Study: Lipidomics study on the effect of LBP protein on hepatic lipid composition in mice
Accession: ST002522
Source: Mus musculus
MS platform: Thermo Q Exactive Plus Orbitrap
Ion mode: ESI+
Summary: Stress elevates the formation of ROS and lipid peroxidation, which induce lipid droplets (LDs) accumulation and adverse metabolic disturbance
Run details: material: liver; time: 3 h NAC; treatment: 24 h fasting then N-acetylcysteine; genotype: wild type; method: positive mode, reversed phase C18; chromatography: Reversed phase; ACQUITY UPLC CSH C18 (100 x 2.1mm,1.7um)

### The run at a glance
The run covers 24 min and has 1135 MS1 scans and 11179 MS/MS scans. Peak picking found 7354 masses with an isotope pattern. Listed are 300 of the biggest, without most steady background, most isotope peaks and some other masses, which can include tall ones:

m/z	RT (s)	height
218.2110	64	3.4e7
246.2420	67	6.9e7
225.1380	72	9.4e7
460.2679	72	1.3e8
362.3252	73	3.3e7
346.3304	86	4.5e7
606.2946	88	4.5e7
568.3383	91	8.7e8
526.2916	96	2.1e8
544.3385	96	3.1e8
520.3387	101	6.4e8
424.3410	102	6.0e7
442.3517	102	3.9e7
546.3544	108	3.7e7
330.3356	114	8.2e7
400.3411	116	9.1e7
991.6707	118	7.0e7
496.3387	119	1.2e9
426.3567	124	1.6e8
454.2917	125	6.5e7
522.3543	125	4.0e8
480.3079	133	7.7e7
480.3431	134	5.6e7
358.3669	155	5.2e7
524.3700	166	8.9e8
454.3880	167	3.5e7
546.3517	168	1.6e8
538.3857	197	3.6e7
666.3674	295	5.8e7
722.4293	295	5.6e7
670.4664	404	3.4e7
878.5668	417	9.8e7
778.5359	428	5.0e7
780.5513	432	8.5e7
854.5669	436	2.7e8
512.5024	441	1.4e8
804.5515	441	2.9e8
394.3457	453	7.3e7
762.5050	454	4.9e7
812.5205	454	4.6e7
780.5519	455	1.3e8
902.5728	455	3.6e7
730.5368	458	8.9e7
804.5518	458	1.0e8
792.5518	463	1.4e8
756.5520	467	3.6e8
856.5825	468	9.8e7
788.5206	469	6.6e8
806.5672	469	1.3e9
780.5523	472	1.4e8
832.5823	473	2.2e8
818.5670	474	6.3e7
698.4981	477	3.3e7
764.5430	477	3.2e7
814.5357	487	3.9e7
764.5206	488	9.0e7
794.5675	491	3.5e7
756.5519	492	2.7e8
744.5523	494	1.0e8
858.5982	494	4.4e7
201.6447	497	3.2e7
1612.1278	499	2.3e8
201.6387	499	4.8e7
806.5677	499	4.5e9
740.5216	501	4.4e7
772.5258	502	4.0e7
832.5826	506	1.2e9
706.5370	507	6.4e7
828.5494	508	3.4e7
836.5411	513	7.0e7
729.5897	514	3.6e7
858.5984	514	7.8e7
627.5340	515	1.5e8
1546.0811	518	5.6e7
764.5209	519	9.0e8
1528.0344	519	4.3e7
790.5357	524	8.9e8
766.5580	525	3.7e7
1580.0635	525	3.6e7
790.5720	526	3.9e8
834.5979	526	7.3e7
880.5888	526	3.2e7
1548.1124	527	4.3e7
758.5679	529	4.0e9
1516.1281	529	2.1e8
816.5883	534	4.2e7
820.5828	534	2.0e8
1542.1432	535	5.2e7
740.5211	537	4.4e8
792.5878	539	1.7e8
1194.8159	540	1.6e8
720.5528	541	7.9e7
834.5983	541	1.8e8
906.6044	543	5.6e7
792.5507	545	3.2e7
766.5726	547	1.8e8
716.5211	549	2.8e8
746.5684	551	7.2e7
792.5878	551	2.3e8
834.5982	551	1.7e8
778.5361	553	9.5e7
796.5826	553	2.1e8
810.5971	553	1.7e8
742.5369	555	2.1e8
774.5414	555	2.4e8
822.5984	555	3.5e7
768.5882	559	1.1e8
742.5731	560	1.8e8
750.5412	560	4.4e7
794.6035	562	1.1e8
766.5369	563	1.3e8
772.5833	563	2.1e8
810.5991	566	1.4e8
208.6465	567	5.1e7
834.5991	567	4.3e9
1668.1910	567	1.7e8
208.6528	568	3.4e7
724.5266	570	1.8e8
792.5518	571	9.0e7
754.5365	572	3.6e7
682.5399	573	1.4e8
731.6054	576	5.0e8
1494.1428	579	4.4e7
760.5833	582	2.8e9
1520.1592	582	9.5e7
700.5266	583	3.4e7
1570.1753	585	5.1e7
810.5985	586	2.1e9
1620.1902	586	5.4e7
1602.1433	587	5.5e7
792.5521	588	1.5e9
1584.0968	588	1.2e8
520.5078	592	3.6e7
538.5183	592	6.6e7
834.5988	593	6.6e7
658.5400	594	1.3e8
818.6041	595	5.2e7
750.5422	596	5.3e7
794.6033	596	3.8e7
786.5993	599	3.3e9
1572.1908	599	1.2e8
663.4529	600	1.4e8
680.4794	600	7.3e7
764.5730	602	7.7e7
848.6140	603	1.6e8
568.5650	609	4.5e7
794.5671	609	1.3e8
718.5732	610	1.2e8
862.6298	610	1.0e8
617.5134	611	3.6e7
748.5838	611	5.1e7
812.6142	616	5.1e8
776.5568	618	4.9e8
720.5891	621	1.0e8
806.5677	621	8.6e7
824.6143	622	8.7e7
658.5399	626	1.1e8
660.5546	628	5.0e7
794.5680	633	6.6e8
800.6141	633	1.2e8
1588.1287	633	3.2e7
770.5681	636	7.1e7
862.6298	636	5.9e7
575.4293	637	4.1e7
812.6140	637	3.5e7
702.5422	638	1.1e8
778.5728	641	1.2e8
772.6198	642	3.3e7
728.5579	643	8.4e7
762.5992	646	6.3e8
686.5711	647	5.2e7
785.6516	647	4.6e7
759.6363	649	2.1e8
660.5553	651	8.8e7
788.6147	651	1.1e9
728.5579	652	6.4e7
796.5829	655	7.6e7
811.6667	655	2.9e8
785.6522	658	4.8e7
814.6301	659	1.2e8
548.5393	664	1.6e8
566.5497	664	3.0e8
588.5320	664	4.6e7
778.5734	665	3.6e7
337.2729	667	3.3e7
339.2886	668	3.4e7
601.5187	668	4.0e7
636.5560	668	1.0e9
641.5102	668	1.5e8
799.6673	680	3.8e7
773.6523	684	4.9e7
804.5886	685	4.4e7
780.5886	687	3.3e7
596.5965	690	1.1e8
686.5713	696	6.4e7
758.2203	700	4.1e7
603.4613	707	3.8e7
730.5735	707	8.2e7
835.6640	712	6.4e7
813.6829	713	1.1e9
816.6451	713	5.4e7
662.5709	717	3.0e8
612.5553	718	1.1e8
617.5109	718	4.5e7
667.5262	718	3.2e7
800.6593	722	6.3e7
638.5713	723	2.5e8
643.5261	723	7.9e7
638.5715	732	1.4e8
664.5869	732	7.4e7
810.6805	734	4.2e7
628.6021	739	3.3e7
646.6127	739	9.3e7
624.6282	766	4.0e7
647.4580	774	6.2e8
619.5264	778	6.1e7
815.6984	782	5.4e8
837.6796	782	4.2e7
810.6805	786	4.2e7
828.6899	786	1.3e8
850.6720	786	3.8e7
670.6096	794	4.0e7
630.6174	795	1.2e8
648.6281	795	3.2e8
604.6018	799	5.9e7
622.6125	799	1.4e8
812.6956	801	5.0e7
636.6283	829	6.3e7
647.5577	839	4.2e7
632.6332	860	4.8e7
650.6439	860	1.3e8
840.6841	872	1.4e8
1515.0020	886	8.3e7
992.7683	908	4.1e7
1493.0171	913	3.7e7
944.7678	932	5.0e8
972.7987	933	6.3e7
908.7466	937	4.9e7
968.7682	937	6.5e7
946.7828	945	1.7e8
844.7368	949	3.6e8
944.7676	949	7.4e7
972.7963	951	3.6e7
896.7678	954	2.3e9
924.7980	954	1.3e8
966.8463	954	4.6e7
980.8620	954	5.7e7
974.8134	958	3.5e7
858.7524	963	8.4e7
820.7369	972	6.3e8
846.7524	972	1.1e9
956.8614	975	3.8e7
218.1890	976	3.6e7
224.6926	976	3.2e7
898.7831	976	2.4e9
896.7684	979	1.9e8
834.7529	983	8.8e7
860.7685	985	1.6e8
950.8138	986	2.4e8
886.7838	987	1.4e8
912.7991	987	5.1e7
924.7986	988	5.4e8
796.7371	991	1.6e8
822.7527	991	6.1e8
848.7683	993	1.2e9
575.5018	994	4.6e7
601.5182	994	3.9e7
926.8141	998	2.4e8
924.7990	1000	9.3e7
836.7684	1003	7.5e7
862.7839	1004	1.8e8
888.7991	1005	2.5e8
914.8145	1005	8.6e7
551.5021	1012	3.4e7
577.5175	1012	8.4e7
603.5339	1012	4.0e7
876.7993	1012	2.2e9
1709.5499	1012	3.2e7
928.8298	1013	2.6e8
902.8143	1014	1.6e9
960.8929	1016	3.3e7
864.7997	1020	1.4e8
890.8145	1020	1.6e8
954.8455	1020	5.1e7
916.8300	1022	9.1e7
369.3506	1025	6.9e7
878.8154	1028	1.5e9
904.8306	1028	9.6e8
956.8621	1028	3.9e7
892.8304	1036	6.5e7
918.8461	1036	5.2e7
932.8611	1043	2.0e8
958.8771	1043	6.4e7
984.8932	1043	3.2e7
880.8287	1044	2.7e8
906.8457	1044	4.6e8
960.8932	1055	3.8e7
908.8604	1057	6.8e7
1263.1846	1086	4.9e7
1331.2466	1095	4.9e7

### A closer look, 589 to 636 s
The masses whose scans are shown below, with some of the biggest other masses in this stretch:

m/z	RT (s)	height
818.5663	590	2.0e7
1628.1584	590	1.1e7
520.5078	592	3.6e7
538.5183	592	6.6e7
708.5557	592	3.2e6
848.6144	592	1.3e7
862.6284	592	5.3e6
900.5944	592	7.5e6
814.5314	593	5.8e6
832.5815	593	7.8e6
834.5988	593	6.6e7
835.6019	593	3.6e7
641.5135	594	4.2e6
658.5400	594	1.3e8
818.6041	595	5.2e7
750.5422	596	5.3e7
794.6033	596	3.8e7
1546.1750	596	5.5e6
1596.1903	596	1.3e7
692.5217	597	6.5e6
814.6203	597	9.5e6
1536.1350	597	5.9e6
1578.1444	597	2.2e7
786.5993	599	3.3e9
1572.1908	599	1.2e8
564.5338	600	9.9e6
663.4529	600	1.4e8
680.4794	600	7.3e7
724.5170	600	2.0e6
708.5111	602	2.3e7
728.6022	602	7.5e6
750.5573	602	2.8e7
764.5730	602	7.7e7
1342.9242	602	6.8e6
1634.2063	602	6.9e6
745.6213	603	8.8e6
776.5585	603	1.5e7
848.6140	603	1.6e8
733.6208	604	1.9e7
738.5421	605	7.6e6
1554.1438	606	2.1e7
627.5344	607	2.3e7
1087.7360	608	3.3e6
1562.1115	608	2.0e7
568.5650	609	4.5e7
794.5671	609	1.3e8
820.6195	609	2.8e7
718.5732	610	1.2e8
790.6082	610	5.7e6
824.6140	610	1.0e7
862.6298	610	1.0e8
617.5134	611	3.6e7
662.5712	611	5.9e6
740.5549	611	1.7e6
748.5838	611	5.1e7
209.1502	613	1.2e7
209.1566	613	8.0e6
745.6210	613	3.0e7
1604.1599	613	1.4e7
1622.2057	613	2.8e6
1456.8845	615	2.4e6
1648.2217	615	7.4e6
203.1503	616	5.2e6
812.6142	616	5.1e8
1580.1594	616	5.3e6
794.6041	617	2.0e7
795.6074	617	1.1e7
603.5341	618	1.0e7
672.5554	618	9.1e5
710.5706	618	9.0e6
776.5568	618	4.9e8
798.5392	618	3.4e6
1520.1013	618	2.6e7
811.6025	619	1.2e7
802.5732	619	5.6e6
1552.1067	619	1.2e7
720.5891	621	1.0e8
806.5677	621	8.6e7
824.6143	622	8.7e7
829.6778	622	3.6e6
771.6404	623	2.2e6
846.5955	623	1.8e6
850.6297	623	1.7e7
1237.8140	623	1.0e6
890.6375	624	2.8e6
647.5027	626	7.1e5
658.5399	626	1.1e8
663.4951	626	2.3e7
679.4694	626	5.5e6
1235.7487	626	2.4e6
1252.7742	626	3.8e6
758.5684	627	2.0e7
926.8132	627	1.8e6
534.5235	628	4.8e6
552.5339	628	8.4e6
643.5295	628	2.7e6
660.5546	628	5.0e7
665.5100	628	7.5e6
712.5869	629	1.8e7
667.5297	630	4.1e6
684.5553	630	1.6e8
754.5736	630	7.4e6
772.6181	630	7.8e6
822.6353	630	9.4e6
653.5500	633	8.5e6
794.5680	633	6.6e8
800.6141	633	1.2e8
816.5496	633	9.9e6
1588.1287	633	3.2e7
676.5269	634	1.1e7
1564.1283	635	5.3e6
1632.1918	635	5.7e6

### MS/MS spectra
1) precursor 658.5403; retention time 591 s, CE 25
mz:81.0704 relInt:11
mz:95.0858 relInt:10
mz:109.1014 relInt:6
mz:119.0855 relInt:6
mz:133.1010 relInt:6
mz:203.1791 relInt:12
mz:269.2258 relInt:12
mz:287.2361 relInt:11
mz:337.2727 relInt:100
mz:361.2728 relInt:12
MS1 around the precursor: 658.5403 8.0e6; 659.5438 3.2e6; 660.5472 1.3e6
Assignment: Lipid: DG 18:2_20:4 (C41H68O5, [M+NH4]+).
Fragment ions: m/z 81.0704 C6H9+ | m/z 95.0858 C7H11+ | m/z 109.1014 C8H13+ | m/z 119.0855 C9H11+ | m/z 133.1010 C10H13+ | m/z 203.1791 C15H23+ | m/z 269.2258 C20H29+ | m/z 361.2728 C23H37O3+

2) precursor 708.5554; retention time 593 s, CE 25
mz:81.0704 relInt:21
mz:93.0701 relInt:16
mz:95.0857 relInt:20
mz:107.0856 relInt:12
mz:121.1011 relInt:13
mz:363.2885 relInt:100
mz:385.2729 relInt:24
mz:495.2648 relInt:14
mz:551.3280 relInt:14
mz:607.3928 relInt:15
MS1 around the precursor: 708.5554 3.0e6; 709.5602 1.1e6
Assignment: diacylglycerol; DG 20:3_22:6; C45H70O5; [M+NH4]+. Chain lengths come from the fragments; sn-positions and double-bond positions are open.
Fragment ions: m/z 81.0704 C6H9+ | m/z 93.0701 C7H9+ | m/z 95.0857 C7H11+ | m/z 107.0856 C8H11+ | m/z 121.1011 C9H13+ | m/z 363.2885 C23H39O3+ | m/z 385.2729 C25H37O3+

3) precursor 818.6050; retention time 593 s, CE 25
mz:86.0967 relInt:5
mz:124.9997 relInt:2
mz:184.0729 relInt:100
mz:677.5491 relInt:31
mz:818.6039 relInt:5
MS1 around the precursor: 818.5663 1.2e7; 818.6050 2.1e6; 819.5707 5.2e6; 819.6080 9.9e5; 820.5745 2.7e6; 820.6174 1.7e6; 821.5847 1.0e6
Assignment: Likely formula C48H84NO7P ([M+H]+, ion C48H85NO7P+). Estimated probability 0.84. Likely class: Glycerophospholipids. The spectrum may be mixed.
Fragment ions: m/z 86.0967 C5H12N+ | m/z 184.0729 C5H15NO4P+ | m/z 818.6039 C48H85NO7P+ precursor

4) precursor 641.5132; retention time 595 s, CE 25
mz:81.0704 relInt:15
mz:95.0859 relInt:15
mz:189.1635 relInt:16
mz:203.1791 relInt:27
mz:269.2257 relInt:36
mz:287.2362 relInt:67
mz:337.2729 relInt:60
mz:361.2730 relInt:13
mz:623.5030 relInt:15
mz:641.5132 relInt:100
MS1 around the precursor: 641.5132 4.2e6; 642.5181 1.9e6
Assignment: Appears at about the same time as scan 1, and the two masses fit one molecule, C41H68O5, as [M+NH4]+ there and [M+H]+ here. The ion is then C41H69O5+.
Fragment ions: m/z 81.0704 C6H9+ | m/z 95.0859 C7H11+ | m/z 189.1635 C14H21+ | m/z 203.1791 C15H23+ | m/z 269.2257 C20H29+ | m/z 287.2362 C20H31O+ | m/z 337.2729 C21H37O3+ | m/z 361.2730 C23H37O3+ | m/z 623.5030 C41H67O4+ (H2O lost) | m/z 641.5132 C41H69O5+ precursor

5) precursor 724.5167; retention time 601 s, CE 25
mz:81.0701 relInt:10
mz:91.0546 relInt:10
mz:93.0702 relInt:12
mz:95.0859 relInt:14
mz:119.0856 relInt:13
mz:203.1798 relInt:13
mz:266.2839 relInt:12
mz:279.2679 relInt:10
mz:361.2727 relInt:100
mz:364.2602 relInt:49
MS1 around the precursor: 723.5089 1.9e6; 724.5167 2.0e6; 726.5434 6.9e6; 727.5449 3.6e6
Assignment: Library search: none. No confident formula. By mass alone: 119.0856 C9H11+, 95.0859 C7H11+, 93.0702 C7H9+, 91.0546 C7H7+, 81.0701 C6H9+.

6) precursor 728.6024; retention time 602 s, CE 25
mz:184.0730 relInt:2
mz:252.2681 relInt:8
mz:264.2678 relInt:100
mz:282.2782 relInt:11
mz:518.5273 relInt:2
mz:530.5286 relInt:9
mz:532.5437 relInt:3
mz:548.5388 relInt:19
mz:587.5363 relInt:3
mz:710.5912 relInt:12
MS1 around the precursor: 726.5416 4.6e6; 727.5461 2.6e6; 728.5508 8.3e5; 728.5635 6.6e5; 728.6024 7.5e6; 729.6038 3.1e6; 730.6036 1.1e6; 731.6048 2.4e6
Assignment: Lipid: HexCer 18:1;O2/18:0 (C42H81NO8, [M+H]+). Double-bond positions are not determined.
Fragment ions: m/z 252.2681 C17H34N+ | m/z 530.5286 C36H68NO+ | m/z 548.5388 C36H70NO2+ | m/z 710.5912 C42H80NO7+ (H2O lost)

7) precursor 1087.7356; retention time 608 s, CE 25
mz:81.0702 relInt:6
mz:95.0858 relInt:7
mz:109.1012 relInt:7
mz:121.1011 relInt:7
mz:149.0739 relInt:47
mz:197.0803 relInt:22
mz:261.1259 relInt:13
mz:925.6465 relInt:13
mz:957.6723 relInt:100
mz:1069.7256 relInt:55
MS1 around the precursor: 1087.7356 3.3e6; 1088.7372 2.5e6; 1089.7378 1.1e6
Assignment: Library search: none. No confident formula. By mass alone: 121.1011 C9H13+, 109.1012 C8H13+, 95.0858 C7H11+, 81.0702 C6H9+.

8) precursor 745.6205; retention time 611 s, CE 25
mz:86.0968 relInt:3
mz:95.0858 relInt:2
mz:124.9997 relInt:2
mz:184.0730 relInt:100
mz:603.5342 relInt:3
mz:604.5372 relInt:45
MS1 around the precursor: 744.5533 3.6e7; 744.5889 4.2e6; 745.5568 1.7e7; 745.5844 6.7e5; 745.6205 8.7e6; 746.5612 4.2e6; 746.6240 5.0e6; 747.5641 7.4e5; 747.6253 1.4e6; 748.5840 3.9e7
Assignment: Likely formula C42H85N2O6P ([M+H]+, ion C42H86N2O6P+). Estimated probability 0.92. Likely class: Sphingolipids.
Fragment ions: m/z 184.0730 C5H15NO4P+

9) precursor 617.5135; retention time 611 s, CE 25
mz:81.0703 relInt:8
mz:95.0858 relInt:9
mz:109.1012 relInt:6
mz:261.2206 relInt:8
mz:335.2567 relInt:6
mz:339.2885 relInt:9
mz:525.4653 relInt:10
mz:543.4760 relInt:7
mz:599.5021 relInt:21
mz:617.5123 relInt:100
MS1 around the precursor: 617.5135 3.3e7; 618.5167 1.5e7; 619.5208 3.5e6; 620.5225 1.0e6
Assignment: Tentative composition C39H69O5+. Estimated probability 0.70.
Fragment ions: m/z 81.0703 C6H9+ | m/z 95.0858 C7H11+ | m/z 109.1012 C8H13+ | m/z 261.2206 C18H29O+ | m/z 339.2885 C21H39O3+ | m/z 525.4653 C36H61O2+ (C3H8O3 lost) | m/z 543.4760 C36H63O3+ (C3H6O2 lost) | m/z 599.5021 C39H67O4+ (H2O lost) | m/z 617.5123 C39H69O5+ precursor

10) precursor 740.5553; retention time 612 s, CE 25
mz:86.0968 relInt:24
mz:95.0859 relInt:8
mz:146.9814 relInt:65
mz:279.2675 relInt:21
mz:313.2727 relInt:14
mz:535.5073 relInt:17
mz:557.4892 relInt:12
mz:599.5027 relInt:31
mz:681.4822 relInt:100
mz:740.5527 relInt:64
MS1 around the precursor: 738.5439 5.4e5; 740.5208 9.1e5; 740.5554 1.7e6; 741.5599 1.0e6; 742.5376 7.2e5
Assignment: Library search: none. Formula candidates: C40H80NNaO7P+ 0.62. Top candidate: [M+Na]+ of C40H80NO7P. Under C40H80NNaO7P+: assigned product ions: 681.4822 C37H71NaO7P+, 557.4892 C35H66NaO3+, 146.9814 C2H5NaO4P+, 95.0859 C7H11+, 86.0968 C5H12N+.

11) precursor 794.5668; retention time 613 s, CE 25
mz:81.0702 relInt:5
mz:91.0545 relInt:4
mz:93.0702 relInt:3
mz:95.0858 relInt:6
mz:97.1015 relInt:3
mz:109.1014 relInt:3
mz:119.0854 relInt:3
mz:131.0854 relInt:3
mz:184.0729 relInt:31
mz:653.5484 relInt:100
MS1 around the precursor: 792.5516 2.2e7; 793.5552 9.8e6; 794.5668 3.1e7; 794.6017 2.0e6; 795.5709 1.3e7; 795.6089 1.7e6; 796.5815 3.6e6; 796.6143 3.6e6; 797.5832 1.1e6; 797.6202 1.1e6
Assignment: Ion formula C45H81NO8P+; adduct and structure open.

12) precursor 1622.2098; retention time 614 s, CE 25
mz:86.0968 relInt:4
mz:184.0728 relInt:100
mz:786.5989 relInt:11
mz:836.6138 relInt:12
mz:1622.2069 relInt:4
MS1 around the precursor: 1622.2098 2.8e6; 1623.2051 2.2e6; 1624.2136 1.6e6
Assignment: Tentative composition C90H172N2NaO16P2+.
Fragment ions: m/z 86.0968 C5H12N+ | m/z 1622.2069 C90H172N2NaO16P2+ precursor

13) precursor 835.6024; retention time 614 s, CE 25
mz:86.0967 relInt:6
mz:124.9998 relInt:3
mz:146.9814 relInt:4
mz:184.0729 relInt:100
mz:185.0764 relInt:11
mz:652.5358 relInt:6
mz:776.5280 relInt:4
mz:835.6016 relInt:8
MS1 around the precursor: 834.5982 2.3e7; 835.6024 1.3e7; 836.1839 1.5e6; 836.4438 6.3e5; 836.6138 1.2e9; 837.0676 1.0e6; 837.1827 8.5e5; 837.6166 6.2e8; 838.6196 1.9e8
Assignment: Lipid PC 40:6 (C48H84NO8P, [M+H]+); chains and positions are not fixed. The selected precursor is its M+1 isotope peak. Estimated probability 0.91.

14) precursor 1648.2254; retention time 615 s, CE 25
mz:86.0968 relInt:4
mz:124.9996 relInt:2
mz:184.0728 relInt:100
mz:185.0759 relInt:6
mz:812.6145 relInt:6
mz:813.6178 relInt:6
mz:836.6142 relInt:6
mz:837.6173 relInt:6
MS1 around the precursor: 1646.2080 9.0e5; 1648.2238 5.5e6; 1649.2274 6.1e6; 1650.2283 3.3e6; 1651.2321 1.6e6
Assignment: Tentative composition C94H173N2O16P2+.
Fragment ions: m/z 86.0968 C5H12N+ | m/z 184.0728 C5H15NO4P+

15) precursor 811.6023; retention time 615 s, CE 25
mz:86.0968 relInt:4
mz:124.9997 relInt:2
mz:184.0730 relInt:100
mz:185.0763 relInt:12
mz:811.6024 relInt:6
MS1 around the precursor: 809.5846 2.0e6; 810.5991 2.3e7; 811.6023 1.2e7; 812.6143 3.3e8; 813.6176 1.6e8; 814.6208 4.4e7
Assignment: Lipid PC 38:4 (C46H84NO8P, [M+H]+); chains and positions are not fixed. The selected precursor is its M+1 isotope peak. Estimated probability 0.93.

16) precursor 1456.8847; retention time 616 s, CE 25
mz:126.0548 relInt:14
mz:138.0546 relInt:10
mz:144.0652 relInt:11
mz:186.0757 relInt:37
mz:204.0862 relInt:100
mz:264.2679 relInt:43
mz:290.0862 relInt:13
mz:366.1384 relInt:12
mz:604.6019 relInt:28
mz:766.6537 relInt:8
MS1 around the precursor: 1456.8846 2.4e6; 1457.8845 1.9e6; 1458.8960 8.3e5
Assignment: Likely formula C71H129N3O27 ([M+H]+, ion C71H130N3O27+). Estimated probability 0.88.
Fragment ions: m/z 126.0548 C6H8NO2+ | m/z 138.0546 C7H8NO2+ | m/z 144.0652 C6H10NO3+ | m/z 186.0757 C8H12NO4+ | m/z 204.0862 C8H14NO5+ | m/z 264.2679 C18H34N+ | m/z 366.1384 C24H18N2O2+•
Ranked candidates for C71H129N3O27 [M+H]+: CCCCCCCCCCCCCC=CC(O)C(COC1OC(CO)C(OC2OC(CO)C(OC3OC(CO)C(O)C(O)C3NC(C)=O)C(OC3(C(=O)O)CC(O)C(NC(=O)CO)C(C(O)C(O)CO)O3)C2O)C(O)C1O)NC(=O)CCCCCCCCCCCCCCCCCCCCC (0.46) | none of these (0.54)

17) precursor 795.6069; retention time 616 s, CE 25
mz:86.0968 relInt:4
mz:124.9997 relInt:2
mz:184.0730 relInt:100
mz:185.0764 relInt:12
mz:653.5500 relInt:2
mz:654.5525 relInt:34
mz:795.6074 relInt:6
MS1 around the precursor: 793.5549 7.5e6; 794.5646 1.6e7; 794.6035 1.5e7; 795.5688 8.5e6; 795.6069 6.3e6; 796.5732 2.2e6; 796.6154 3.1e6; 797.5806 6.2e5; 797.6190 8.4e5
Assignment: Likely the lipid PC O-38:5 (C46H84NO7P, [M+H]+). The selected precursor is its M+1 isotope peak. Estimated probability 0.78. The spectrum may be mixed.

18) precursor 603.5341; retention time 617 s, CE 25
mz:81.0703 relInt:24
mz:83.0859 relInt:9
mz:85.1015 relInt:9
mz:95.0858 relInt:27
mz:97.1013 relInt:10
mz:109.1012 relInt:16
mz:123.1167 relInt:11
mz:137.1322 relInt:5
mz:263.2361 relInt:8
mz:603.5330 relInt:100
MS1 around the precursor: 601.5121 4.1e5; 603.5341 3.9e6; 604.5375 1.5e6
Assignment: Likely formula C39H72O5 ([M+H-H2O]+, ion C39H71O4+). Estimated probability 0.88.
Fragment ions: m/z 81.0703 C6H9+ | m/z 83.0859 C6H11+ | m/z 85.1015 C6H13+ | m/z 95.0858 C7H11+ | m/z 97.1013 C7H13+ | m/z 109.1012 C8H13+ | m/z 123.1167 C9H15+ | m/z 137.1322 C10H17+ | m/z 603.5330 C39H71O4+ precursor

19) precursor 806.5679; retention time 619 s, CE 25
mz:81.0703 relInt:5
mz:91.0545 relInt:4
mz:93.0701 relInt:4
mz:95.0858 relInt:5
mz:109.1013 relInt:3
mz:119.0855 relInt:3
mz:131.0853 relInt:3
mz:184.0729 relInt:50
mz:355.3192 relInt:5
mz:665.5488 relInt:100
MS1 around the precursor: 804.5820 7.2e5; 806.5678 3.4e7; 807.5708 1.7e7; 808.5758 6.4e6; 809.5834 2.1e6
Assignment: Ion formula C46H81NO8P+; adduct and structure open.

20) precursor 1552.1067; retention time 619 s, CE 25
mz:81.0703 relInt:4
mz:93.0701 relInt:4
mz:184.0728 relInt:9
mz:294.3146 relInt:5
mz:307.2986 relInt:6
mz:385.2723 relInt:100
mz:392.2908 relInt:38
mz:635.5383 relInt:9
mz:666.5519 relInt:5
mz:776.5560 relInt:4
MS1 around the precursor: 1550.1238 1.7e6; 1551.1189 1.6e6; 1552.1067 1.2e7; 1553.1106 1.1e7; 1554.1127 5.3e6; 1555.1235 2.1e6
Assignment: Lipid PE O-40:7 (C45H78NO7P, [2M+H]+); chains and positions are not fixed. This ion alone may not settle the call. Estimated probability 0.92.
Fragment ions: m/z 81.0703 C6H9+ | m/z 93.0701 C7H9+ | m/z 184.0728 C5H15NO4P+ | m/z 385.2723 C18H42O6P+

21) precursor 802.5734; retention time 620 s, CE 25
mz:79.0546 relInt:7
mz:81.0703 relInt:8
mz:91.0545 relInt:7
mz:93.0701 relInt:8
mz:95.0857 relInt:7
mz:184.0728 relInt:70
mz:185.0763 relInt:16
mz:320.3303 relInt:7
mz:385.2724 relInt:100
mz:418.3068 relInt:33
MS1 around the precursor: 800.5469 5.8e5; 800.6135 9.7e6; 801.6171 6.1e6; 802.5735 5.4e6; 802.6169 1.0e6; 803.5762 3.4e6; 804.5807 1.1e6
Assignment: Ion formula C47H81NO7P+; adduct and structure open. Estimated probability 0.96. Likely class: Glycerophospholipids.
Fragment ions: m/z 79.0546 C6H7+ | m/z 81.0703 C6H9+ | m/z 91.0545 C7H7+ | m/z 93.0701 C7H9+ | m/z 95.0857 C7H11+ | m/z 184.0728 C5H15NO4P+ | m/z 320.3303 C22H42N+ | m/z 385.2724 C18H42O6P+ | m/z 418.3068 C26H42O4+•

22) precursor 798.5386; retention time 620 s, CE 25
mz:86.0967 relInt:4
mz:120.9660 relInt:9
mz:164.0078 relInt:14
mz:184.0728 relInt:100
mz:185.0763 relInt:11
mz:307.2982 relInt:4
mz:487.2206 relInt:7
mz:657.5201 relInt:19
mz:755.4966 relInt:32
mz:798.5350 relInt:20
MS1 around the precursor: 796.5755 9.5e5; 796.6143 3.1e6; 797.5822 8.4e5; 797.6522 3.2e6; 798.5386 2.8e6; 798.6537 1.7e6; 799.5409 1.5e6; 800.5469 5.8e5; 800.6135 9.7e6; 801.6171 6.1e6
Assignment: Ion formula C42H82KNO8P+; adduct and structure open. Estimated probability 0.97. Likely class: Glycerophospholipids. This ion alone may not settle the call.
Fragment ions: m/z 86.0967 C5H12N+ | m/z 755.4966 C40H77KO8P+ (C2H5N lost) | m/z 798.5350 C42H82KNO8P+ precursor

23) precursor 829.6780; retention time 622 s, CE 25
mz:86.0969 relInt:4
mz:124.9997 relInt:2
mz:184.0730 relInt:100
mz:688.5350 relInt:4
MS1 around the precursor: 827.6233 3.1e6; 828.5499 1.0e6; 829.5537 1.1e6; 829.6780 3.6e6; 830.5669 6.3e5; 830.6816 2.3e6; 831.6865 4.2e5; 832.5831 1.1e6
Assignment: Tentative composition C47H94N2O7P+. Estimated probability 0.64.
Fragment ions: m/z 86.0969 C5H12N+ | m/z 184.0730 C5H15NO4P+

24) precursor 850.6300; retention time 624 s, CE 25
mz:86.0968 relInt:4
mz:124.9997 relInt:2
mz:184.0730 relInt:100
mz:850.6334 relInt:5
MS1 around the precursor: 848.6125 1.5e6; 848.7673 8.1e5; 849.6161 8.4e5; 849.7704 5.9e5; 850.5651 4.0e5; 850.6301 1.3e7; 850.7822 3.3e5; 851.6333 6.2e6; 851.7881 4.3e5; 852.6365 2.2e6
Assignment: Likely formula C49H88NO8P ([M+H]+, ion C49H89NO8P+). Estimated probability 0.96. Likely class: Glycerophospholipids.
Fragment ions: m/z 86.0968 C5H12N+ | m/z 184.0730 C5H15NO4P+ | m/z 850.6334 C49H89NO8P+ precursor

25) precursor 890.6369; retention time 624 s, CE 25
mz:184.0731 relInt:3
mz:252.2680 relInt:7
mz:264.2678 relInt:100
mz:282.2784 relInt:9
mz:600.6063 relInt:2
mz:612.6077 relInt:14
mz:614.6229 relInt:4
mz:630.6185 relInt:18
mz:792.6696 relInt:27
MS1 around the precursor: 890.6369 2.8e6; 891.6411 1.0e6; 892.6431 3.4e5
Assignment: Ion formula C48H92NO11S+; adduct and structure open.

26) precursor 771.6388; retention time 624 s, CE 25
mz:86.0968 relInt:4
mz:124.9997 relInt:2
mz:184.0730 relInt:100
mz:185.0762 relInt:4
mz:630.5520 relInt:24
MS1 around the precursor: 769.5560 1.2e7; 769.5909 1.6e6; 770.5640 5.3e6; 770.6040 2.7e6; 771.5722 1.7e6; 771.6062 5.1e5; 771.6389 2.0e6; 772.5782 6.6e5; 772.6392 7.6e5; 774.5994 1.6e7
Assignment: Tentatively the lipid SM 39:2;O2 (C44H87N2O6P, [M+H]+). Estimated probability 0.55. The spectrum may be mixed.
Fragment ions: m/z 86.0968 C5H12N+ | m/z 184.0730 C5H15NO4P+

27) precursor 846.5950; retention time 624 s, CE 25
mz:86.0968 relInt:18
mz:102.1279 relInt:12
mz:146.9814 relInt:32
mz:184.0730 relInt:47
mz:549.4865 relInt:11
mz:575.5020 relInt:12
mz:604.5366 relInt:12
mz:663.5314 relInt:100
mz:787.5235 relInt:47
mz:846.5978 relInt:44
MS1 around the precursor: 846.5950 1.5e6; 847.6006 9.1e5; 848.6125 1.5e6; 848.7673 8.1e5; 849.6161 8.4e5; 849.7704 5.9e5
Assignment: Tentative composition C47H86NNaO8P+.
Fragment ions: m/z 86.0968 C5H12N+ | m/z 102.1279 C6H16N+ | m/z 146.9814 C2H5NaO4P+ | m/z 787.5235 C44H77NaO8P+ (C3H9N lost) | m/z 846.5978 C47H86NNaO8P+ precursor

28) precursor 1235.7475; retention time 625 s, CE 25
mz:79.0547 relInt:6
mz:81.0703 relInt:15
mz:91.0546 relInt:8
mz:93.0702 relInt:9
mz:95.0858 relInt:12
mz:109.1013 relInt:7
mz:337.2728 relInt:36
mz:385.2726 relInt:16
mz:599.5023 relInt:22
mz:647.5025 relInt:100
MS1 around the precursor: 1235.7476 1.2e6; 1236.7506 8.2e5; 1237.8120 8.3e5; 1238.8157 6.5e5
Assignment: Likely formula C67H112O16P2 ([M+H]+, ion C67H113O16P2+). Some main peaks are unassigned, so the spectrum may be mixed.

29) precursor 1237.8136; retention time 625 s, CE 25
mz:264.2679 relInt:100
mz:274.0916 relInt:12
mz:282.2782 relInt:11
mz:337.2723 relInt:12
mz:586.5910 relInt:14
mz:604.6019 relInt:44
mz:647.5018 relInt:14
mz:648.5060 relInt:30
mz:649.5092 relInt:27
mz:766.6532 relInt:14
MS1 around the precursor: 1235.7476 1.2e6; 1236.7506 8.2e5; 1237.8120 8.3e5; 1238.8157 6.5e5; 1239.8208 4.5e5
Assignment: [M+H]+ of C63H116N2O21; a weak lead is GM3 d18:1/22:0, CCCCCCCCCCCCCC=CC(O)C(COC1OC(CO)C(OC2OC(CO)C(O)C(OC3(C(=O)O)CC(O)C(NC(C)=O)C(C(O)C(O)CO)O3)C2O)C(O)C1O)NC(=O)CCCCCCCCCCCCCCCCCCCCC or something close to it.

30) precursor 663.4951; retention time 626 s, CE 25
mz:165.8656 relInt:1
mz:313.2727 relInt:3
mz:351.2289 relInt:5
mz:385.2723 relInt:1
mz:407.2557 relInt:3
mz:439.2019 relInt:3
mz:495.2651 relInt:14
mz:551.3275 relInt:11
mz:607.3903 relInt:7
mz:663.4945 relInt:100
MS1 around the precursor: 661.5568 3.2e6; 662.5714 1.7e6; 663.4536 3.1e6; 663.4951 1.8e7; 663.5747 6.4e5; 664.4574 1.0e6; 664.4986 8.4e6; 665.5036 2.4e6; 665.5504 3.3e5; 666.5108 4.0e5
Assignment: Ion formula C41H68NaO5+; adduct and structure open. This ion alone may not settle the call.

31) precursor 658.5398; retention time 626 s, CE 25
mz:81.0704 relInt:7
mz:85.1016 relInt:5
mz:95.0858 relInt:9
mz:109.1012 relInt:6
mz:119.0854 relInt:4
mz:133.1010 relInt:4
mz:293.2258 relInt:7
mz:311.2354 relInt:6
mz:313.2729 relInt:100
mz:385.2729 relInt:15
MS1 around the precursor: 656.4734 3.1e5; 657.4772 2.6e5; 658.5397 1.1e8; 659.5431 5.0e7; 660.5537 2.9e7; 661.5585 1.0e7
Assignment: Appears at about the same time as scan 30, and the two masses fit one molecule, C41H68O5, as [M+Na]+ there and [M+NH4]+ here. Lipid: DG 16:0_22:6 (C41H68O5, [M+NH4]+). Double-bond positions are not determined.
Fragment ions: m/z 81.0704 C6H9+ | m/z 85.1016 C6H13+ | m/z 95.0858 C7H11+ | m/z 109.1012 C8H13+ | m/z 119.0854 C9H11+ | m/z 133.1010 C10H13+ | m/z 293.2258 C22H29+ | m/z 313.2729 C19H37O3+ | m/z 385.2729 C25H37O3+

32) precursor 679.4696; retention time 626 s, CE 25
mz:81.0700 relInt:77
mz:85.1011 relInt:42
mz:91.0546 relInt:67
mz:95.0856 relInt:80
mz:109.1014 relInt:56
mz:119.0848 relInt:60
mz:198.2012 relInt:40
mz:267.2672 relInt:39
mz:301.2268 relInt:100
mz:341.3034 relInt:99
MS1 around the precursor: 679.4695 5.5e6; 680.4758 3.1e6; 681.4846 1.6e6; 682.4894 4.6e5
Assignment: Appears at about the same time as scan 31, and the two masses fit one molecule, C41H68O5, as [M+NH4]+ there and [M+K]+ here. So this ion is probably C41H68KO5+.
Fragment ions: m/z 81.0700 C6H9+ | m/z 85.1011 C6H13+ | m/z 91.0546 C7H7+ | m/z 95.0856 C7H11+ | m/z 109.1014 C8H13+ | m/z 119.0848 C9H11+

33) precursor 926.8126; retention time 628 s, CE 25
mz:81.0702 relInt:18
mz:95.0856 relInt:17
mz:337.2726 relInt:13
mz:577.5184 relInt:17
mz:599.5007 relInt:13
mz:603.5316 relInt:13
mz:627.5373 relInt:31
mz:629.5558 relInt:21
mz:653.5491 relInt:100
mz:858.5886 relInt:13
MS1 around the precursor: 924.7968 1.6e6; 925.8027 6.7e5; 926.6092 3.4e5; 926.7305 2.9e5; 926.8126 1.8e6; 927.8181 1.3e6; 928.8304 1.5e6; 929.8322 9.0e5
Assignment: triacylglycerol; TG 56:5; C59H104O6; [M+NH4]+. Sum composition; the individual chains are not resolved.
Fragment ions: m/z 81.0702 C6H9+ | m/z 95.0856 C7H11+ | m/z 577.5184 C37H69O4+ | m/z 627.5373 C41H71O4+ | m/z 653.5491 C43H73O4+

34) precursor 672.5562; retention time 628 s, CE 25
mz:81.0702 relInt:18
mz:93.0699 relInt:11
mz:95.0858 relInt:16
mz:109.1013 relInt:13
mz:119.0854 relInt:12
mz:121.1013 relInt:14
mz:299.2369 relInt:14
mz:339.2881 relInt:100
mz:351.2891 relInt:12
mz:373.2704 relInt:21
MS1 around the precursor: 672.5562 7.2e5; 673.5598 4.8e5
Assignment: Ion formula C42H74NO5+; adduct and structure open. Estimated probability 0.92.
Fragment ions: m/z 81.0702 C6H9+ | m/z 93.0699 C7H9+ | m/z 95.0858 C7H11+ | m/z 109.1013 C8H13+ | m/z 119.0854 C9H11+ | m/z 121.1013 C9H13+ | m/z 299.2369 C21H31O+ | m/z 351.2891 C22H39O3+

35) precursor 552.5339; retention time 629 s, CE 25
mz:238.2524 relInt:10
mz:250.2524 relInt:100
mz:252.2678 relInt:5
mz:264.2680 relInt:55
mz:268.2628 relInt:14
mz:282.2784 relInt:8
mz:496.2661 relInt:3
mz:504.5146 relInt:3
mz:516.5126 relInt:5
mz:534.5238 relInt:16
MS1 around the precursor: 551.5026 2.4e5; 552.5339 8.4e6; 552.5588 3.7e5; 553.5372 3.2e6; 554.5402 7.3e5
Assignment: Level 3: Cer 35:1;O2 | C35H69NO3 | [M+H]+. Sum composition; the individual chains are not resolved.
Fragment ions: m/z 238.2524 C16H32N+ | m/z 250.2524 C17H32N+ | m/z 264.2680 C18H34N+ | m/z 268.2628 C17H34NO+ | m/z 282.2784 C18H36NO+ | m/z 516.5126 C35H66NO+ (2 H2O lost) | m/z 534.5238 C35H68NO2+ (H2O lost)

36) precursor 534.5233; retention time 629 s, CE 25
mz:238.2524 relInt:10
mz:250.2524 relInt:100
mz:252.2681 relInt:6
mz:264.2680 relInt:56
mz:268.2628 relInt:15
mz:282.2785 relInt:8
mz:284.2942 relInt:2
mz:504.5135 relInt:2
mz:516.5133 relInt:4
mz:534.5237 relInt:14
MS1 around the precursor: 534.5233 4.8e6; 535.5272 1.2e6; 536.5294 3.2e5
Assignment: Appears at about the same time as scan 35, and together they fit one molecule, C35H69NO3, as [M+H]+ there and [M+H-H2O]+ here. So this ion is probably C35H68NO2+.
Fragment ions: m/z 238.2524 C16H32N+ | m/z 250.2524 C17H32N+ | m/z 252.2681 C17H34N+ | m/z 264.2680 C18H34N+ | m/z 268.2628 C17H34NO+ | m/z 282.2785 C18H36NO+ | m/z 516.5133 C35H66NO+ (H2O lost) | m/z 534.5237 C35H68NO2+ precursor

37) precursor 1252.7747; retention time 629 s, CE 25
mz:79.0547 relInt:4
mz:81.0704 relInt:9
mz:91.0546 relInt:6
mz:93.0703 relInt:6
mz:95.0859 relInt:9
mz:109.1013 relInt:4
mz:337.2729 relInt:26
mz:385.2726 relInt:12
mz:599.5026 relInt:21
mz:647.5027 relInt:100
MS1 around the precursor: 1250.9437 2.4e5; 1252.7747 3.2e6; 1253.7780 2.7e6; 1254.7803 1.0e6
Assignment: Comes out with scan 28, and the two masses fit one molecule, C67H112O16P2, as [M+H]+ there and [M+NH4]+ here. The ion is then C67H116NO16P2+.

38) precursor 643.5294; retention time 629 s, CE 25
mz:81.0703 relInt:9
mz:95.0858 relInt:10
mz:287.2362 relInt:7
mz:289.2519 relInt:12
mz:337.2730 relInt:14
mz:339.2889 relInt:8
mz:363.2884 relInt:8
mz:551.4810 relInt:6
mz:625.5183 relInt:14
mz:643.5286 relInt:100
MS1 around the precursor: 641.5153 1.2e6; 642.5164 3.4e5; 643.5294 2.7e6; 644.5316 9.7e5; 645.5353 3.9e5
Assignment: Tentative composition C41H71O5+. Estimated probability 0.68.
Fragment ions: m/z 81.0703 C6H9+ | m/z 95.0858 C7H11+ | m/z 287.2362 C20H31O+ | m/z 289.2519 C20H33O+ | m/z 337.2730 C21H37O3+ | m/z 339.2889 C21H39O3+ | m/z 363.2884 C23H39O3+ | m/z 551.4810 C38H63O2+ (C3H8O3 lost) | m/z 625.5183 C41H69O4+ (H2O lost) | m/z 643.5286 C41H71O5+ precursor

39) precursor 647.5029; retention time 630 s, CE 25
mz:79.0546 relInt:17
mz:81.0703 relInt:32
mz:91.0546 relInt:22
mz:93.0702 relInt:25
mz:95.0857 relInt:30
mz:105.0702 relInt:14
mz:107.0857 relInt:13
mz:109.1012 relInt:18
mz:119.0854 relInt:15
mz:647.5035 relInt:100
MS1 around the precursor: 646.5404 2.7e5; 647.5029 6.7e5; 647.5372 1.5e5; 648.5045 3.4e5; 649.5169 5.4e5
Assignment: Likely formula C43H68O5 ([M+H-H2O]+, ion C43H67O4+). Estimated probability 0.85.
Fragment ions: m/z 79.0546 C6H7+ | m/z 81.0703 C6H9+ | m/z 91.0546 C7H7+ | m/z 93.0702 C7H9+ | m/z 95.0857 C7H11+ | m/z 105.0702 C8H9+ | m/z 107.0857 C8H11+ | m/z 109.1012 C8H13+ | m/z 119.0854 C9H11+ | m/z 647.5035 C43H67O4+ precursor

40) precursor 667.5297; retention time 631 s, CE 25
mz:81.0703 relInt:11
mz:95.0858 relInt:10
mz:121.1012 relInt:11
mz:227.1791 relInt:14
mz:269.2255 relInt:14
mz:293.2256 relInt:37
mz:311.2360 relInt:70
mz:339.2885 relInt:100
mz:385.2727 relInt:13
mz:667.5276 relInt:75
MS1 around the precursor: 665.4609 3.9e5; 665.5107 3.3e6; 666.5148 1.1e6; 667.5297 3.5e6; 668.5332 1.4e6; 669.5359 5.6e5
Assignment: Likely formula C43H70O5 ([M+H]+, ion C43H71O5+). Estimated probability 0.80.
Fragment ions: m/z 81.0703 C6H9+ | m/z 95.0858 C7H11+ | m/z 121.1012 C9H13+ | m/z 227.1791 C17H23+ | m/z 293.2256 C22H29+ | m/z 339.2885 C21H39O3+ | m/z 385.2727 C25H37O3+ | m/z 667.5276 C43H71O5+ precursor

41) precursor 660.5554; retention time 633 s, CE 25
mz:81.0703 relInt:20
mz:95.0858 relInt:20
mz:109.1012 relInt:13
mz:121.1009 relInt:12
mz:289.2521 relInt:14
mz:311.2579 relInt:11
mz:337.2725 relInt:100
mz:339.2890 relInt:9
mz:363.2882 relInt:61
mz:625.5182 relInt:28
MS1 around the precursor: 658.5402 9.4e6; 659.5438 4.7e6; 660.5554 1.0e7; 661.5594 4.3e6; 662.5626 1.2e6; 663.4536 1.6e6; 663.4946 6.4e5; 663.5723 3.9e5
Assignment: Elutes with scan 38, and together they fit one molecule, C41H70O5, as [M+H]+ there and [M+NH4]+ here. The fragments point to diacylglycerol: DG 18:2_20:3, C41H70O5, [M+NH4]+.
Fragment ions: m/z 81.0703 C6H9+ | m/z 95.0858 C7H11+ | m/z 109.1012 C8H13+ | m/z 121.1009 C9H13+ | m/z 289.2521 C20H33O+ | m/z 311.2579 C19H35O3+ | m/z 339.2890 C21H39O3+ | m/z 625.5182 C41H69O4+ (H2O + NH3 lost)

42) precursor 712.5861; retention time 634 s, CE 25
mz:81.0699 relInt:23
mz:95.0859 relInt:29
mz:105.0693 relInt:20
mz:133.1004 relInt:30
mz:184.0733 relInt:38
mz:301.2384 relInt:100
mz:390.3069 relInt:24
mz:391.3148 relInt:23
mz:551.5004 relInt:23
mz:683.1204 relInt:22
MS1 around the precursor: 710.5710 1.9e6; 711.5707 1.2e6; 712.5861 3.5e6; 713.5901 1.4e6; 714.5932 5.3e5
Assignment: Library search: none. No confident formula. By mass alone: 95.0859 C7H11+, 81.0699 C6H9+.

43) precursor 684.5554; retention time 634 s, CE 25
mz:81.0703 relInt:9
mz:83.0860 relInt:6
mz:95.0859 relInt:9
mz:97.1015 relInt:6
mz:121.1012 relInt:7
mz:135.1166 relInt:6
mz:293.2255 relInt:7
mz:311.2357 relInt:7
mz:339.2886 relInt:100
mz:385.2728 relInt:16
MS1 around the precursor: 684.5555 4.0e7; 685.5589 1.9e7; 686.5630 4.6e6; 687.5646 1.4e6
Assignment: Comes out with scan 40, and the two masses fit one molecule, C43H70O5, as [M+H]+ there and [M+NH4]+ here. Level 3: DG 18:1_22:6 | C43H70O5 | [M+NH4]+. Chain lengths come from the fragments; sn-positions and double-bond positions are open.
Fragment ions: m/z 81.0703 C6H9+ | m/z 83.0860 C6H11+ | m/z 95.0859 C7H11+ | m/z 97.1015 C7H13+ | m/z 121.1012 C9H13+ | m/z 135.1166 C10H15+ | m/z 339.2886 C21H39O3+ | m/z 385.2728 C25H37O3+

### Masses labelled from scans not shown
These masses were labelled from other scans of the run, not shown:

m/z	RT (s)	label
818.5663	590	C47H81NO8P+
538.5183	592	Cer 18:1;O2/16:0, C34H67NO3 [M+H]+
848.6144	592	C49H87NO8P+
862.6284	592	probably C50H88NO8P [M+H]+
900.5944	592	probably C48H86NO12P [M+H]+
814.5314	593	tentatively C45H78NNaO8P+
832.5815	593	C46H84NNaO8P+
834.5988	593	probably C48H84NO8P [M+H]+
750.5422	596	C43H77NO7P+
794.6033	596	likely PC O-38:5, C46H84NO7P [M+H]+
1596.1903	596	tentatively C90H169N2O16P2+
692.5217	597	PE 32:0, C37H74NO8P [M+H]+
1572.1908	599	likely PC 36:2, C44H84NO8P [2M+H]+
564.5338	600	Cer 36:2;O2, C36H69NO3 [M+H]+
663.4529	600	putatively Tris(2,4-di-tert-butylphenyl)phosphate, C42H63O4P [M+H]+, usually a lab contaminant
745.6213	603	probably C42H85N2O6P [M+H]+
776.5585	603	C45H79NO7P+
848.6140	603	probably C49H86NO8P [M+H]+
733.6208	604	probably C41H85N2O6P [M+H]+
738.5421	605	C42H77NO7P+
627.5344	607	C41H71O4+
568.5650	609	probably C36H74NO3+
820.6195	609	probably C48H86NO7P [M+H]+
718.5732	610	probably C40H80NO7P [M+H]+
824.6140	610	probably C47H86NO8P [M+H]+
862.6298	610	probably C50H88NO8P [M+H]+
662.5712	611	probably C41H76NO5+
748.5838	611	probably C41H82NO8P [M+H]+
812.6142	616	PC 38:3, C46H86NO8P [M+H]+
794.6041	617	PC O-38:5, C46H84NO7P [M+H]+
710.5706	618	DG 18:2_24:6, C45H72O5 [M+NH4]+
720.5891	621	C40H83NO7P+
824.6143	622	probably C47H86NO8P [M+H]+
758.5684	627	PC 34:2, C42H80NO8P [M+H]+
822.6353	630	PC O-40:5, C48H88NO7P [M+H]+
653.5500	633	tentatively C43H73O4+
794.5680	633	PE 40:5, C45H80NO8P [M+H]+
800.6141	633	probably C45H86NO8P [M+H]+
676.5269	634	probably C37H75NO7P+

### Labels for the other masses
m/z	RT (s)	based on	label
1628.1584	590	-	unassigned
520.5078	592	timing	probably [M+H-H2O]+ of the molecule that gives 538.5183 (Cer 18:1;O2/16:0)
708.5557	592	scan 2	DG 20:3_22:6, C45H70O5 [M+NH4]+
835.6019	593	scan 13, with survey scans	probably an isotope peak of 834.5988
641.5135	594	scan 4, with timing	probably [M+H]+ of the molecule that gives 658.5400 (DG 18:2_20:4)
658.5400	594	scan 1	DG 18:2_20:4, C41H68O5 [M+NH4]+
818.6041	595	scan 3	probably C48H84NO7P [M+H]+ (the spectrum may be mixed)
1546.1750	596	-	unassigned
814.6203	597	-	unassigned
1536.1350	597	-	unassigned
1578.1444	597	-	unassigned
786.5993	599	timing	probably [M+H]+ of the molecule that gives 1572.1908 (likely PC 36:2)
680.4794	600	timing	probably [M+NH4]+ of the molecule that gives 663.4529 (putatively Tris(2,4-di-tert-butylphenyl)phosphate), usually a lab contaminant
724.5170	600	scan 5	unassigned
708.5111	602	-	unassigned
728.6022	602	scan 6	HexCer 18:1;O2/18:0, C42H81NO8 [M+H]+
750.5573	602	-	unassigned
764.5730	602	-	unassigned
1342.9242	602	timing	probably [2M+NH4]+ of the molecule that gives 663.4529 (putatively Tris(2,4-di-tert-butylphenyl)phosphate), usually a lab contaminant
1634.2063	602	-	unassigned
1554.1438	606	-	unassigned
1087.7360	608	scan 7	unassigned
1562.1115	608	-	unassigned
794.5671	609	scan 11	probably C45H81NO8P+
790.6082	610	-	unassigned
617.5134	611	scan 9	tentatively C39H69O5+
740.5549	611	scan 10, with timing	probably [M+Na]+ of the molecule that gives 718.5732 (C40H80NO7P)
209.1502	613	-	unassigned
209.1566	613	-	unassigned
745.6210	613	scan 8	probably C42H85N2O6P [M+H]+
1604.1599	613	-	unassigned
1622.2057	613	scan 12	tentatively C90H172N2NaO16P2+
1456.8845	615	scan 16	probably C71H129N3O27 [M+H]+
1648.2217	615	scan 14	tentatively C94H173N2O16P2+
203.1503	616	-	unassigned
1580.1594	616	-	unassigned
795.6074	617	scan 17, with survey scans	probably an isotope peak of 794.6041
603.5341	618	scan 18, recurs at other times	probably C39H72O5 [M+H-H2O]+ (perhaps background, or a peak's tail)
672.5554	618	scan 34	C42H74NO5+
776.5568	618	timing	probably [M+H]+ of the molecule that gives 1552.1067 (likely PE O-40:7)
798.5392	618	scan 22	probably C42H82KNO8P+
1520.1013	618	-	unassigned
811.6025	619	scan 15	perhaps an isotope peak of C46H85NO8P+
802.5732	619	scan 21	C47H81NO7P+
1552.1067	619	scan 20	likely PE O-40:7, C45H78NO7P [2M+H]+
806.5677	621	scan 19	probably C46H81NO8P+
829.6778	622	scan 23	tentatively C47H94N2O7P+
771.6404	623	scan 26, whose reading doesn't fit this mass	unassigned
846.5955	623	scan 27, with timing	probably [M+Na]+ of the molecule that gives 824.6143 (C47H86NO8P)
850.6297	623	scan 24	probably C49H88NO8P [M+H]+
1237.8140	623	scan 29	tentatively GM3 d18:1/22:0 or an isomer, C63H116N2O21 [M+H]+
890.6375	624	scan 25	probably C48H92NO11S+
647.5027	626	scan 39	probably C43H68O5 [M+H-H2O]+
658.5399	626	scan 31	DG 16:0_22:6, C41H68O5 [M+NH4]+
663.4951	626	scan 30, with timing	probably [M+Na]+ of the molecule that gives 658.5399 (DG 16:0_22:6)
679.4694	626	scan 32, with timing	probably [M+K]+ of the molecule that gives 658.5399 (DG 16:0_22:6)
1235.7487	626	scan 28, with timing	probably [M+H]+ of the molecule that gives 1252.7742 (C67H112O16P2)
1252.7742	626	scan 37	probably C67H112O16P2 [M+NH4]+ (the spectrum may be mixed)
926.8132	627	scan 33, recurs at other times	TG 56:5, C59H104O6 [M+NH4]+ (perhaps background, or a peak's tail)
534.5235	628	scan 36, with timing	probably [M+H-H2O]+ of the molecule that gives 552.5339 (Cer 35:1;O2)
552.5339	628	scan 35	Cer 35:1;O2, C35H69NO3 [M+H]+
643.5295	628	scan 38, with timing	probably [M+H]+ of the molecule that gives 660.5546 (DG 18:2_20:3)
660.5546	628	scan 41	DG 18:2_20:3, C41H70O5 [M+NH4]+
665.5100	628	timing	probably [M+Na]+ of the molecule that gives 660.5546 (DG 18:2_20:3)
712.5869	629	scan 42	unassigned
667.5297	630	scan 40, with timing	probably [M+H]+ of the molecule that gives 684.5553 (DG 18:1_22:6)
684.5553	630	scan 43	DG 18:1_22:6, C43H70O5 [M+NH4]+
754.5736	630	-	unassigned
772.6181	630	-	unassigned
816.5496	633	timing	probably [M+Na]+ of the molecule that gives 794.5680 (PE 40:5)
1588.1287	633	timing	probably [2M+H]+ of the molecule that gives 794.5680 (PE 40:5)
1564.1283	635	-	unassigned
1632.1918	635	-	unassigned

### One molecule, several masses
- At 592 s, 2 masses probably come from one molecule, Cer 18:1;O2/16:0 (C34H67NO3): 538.5183 [M+H]+ and 520.5078 [M+H-H2O]+.
- At 594 s, 2 masses probably come from one molecule, DG 18:2_20:4 (C41H68O5): 658.5400 [M+NH4]+ and 641.5135 [M+H]+.
- At 599 s, 2 masses probably come from one molecule, likely PC 36:2 (C44H84NO8P): 1572.1908 [2M+H]+ and 786.5993 [M+H]+.
- At 600 s, 3 masses probably come from one molecule, putatively Tris(2,4-di-tert-butylphenyl)phosphate (C42H63O4P), usually a lab contaminant: 663.4529 [M+H]+, 680.4794 [M+NH4]+ and 1342.9242 [2M+NH4]+.
- At 610 s, 2 masses probably come from one molecule, C40H80NO7P: 718.5732 [M+H]+ and 740.5549 [M+Na]+.
- At 619 s, 2 masses probably come from one molecule, likely PE O-40:7 (C45H78NO7P): 1552.1067 [2M+H]+ and 776.5568 [M+H]+.
- At 622 s, 2 masses probably come from one molecule, C47H86NO8P: 824.6143 [M+H]+ and 846.5955 [M+Na]+.
- At 626 s, 3 masses probably come from one molecule, DG 16:0_22:6 (C41H68O5): 658.5399 [M+NH4]+, 663.4951 [M+Na]+ and 679.4694 [M+K]+.
- At 626 s, 2 masses probably come from one molecule, C67H112O16P2: 1252.7742 [M+NH4]+ and 1235.7487 [M+H]+.
- At 628 s, 3 masses probably come from one molecule, DG 18:2_20:3 (C41H70O5): 660.5546 [M+NH4]+, 643.5295 [M+H]+ and 665.5100 [M+Na]+.
- At 628 s, 2 masses probably come from one molecule, Cer 35:1;O2 (C35H69NO3): 552.5339 [M+H]+ and 534.5235 [M+H-H2O]+.
- At 630 s, 2 masses probably come from one molecule, DG 18:1_22:6 (C43H70O5): 684.5553 [M+NH4]+ and 667.5297 [M+H]+.
- At 633 s, 3 masses probably come from one molecule, PE 40:5 (C45H80NO8P): 794.5680 [M+H]+, 816.5496 [M+Na]+ and 1588.1287 [2M+H]+.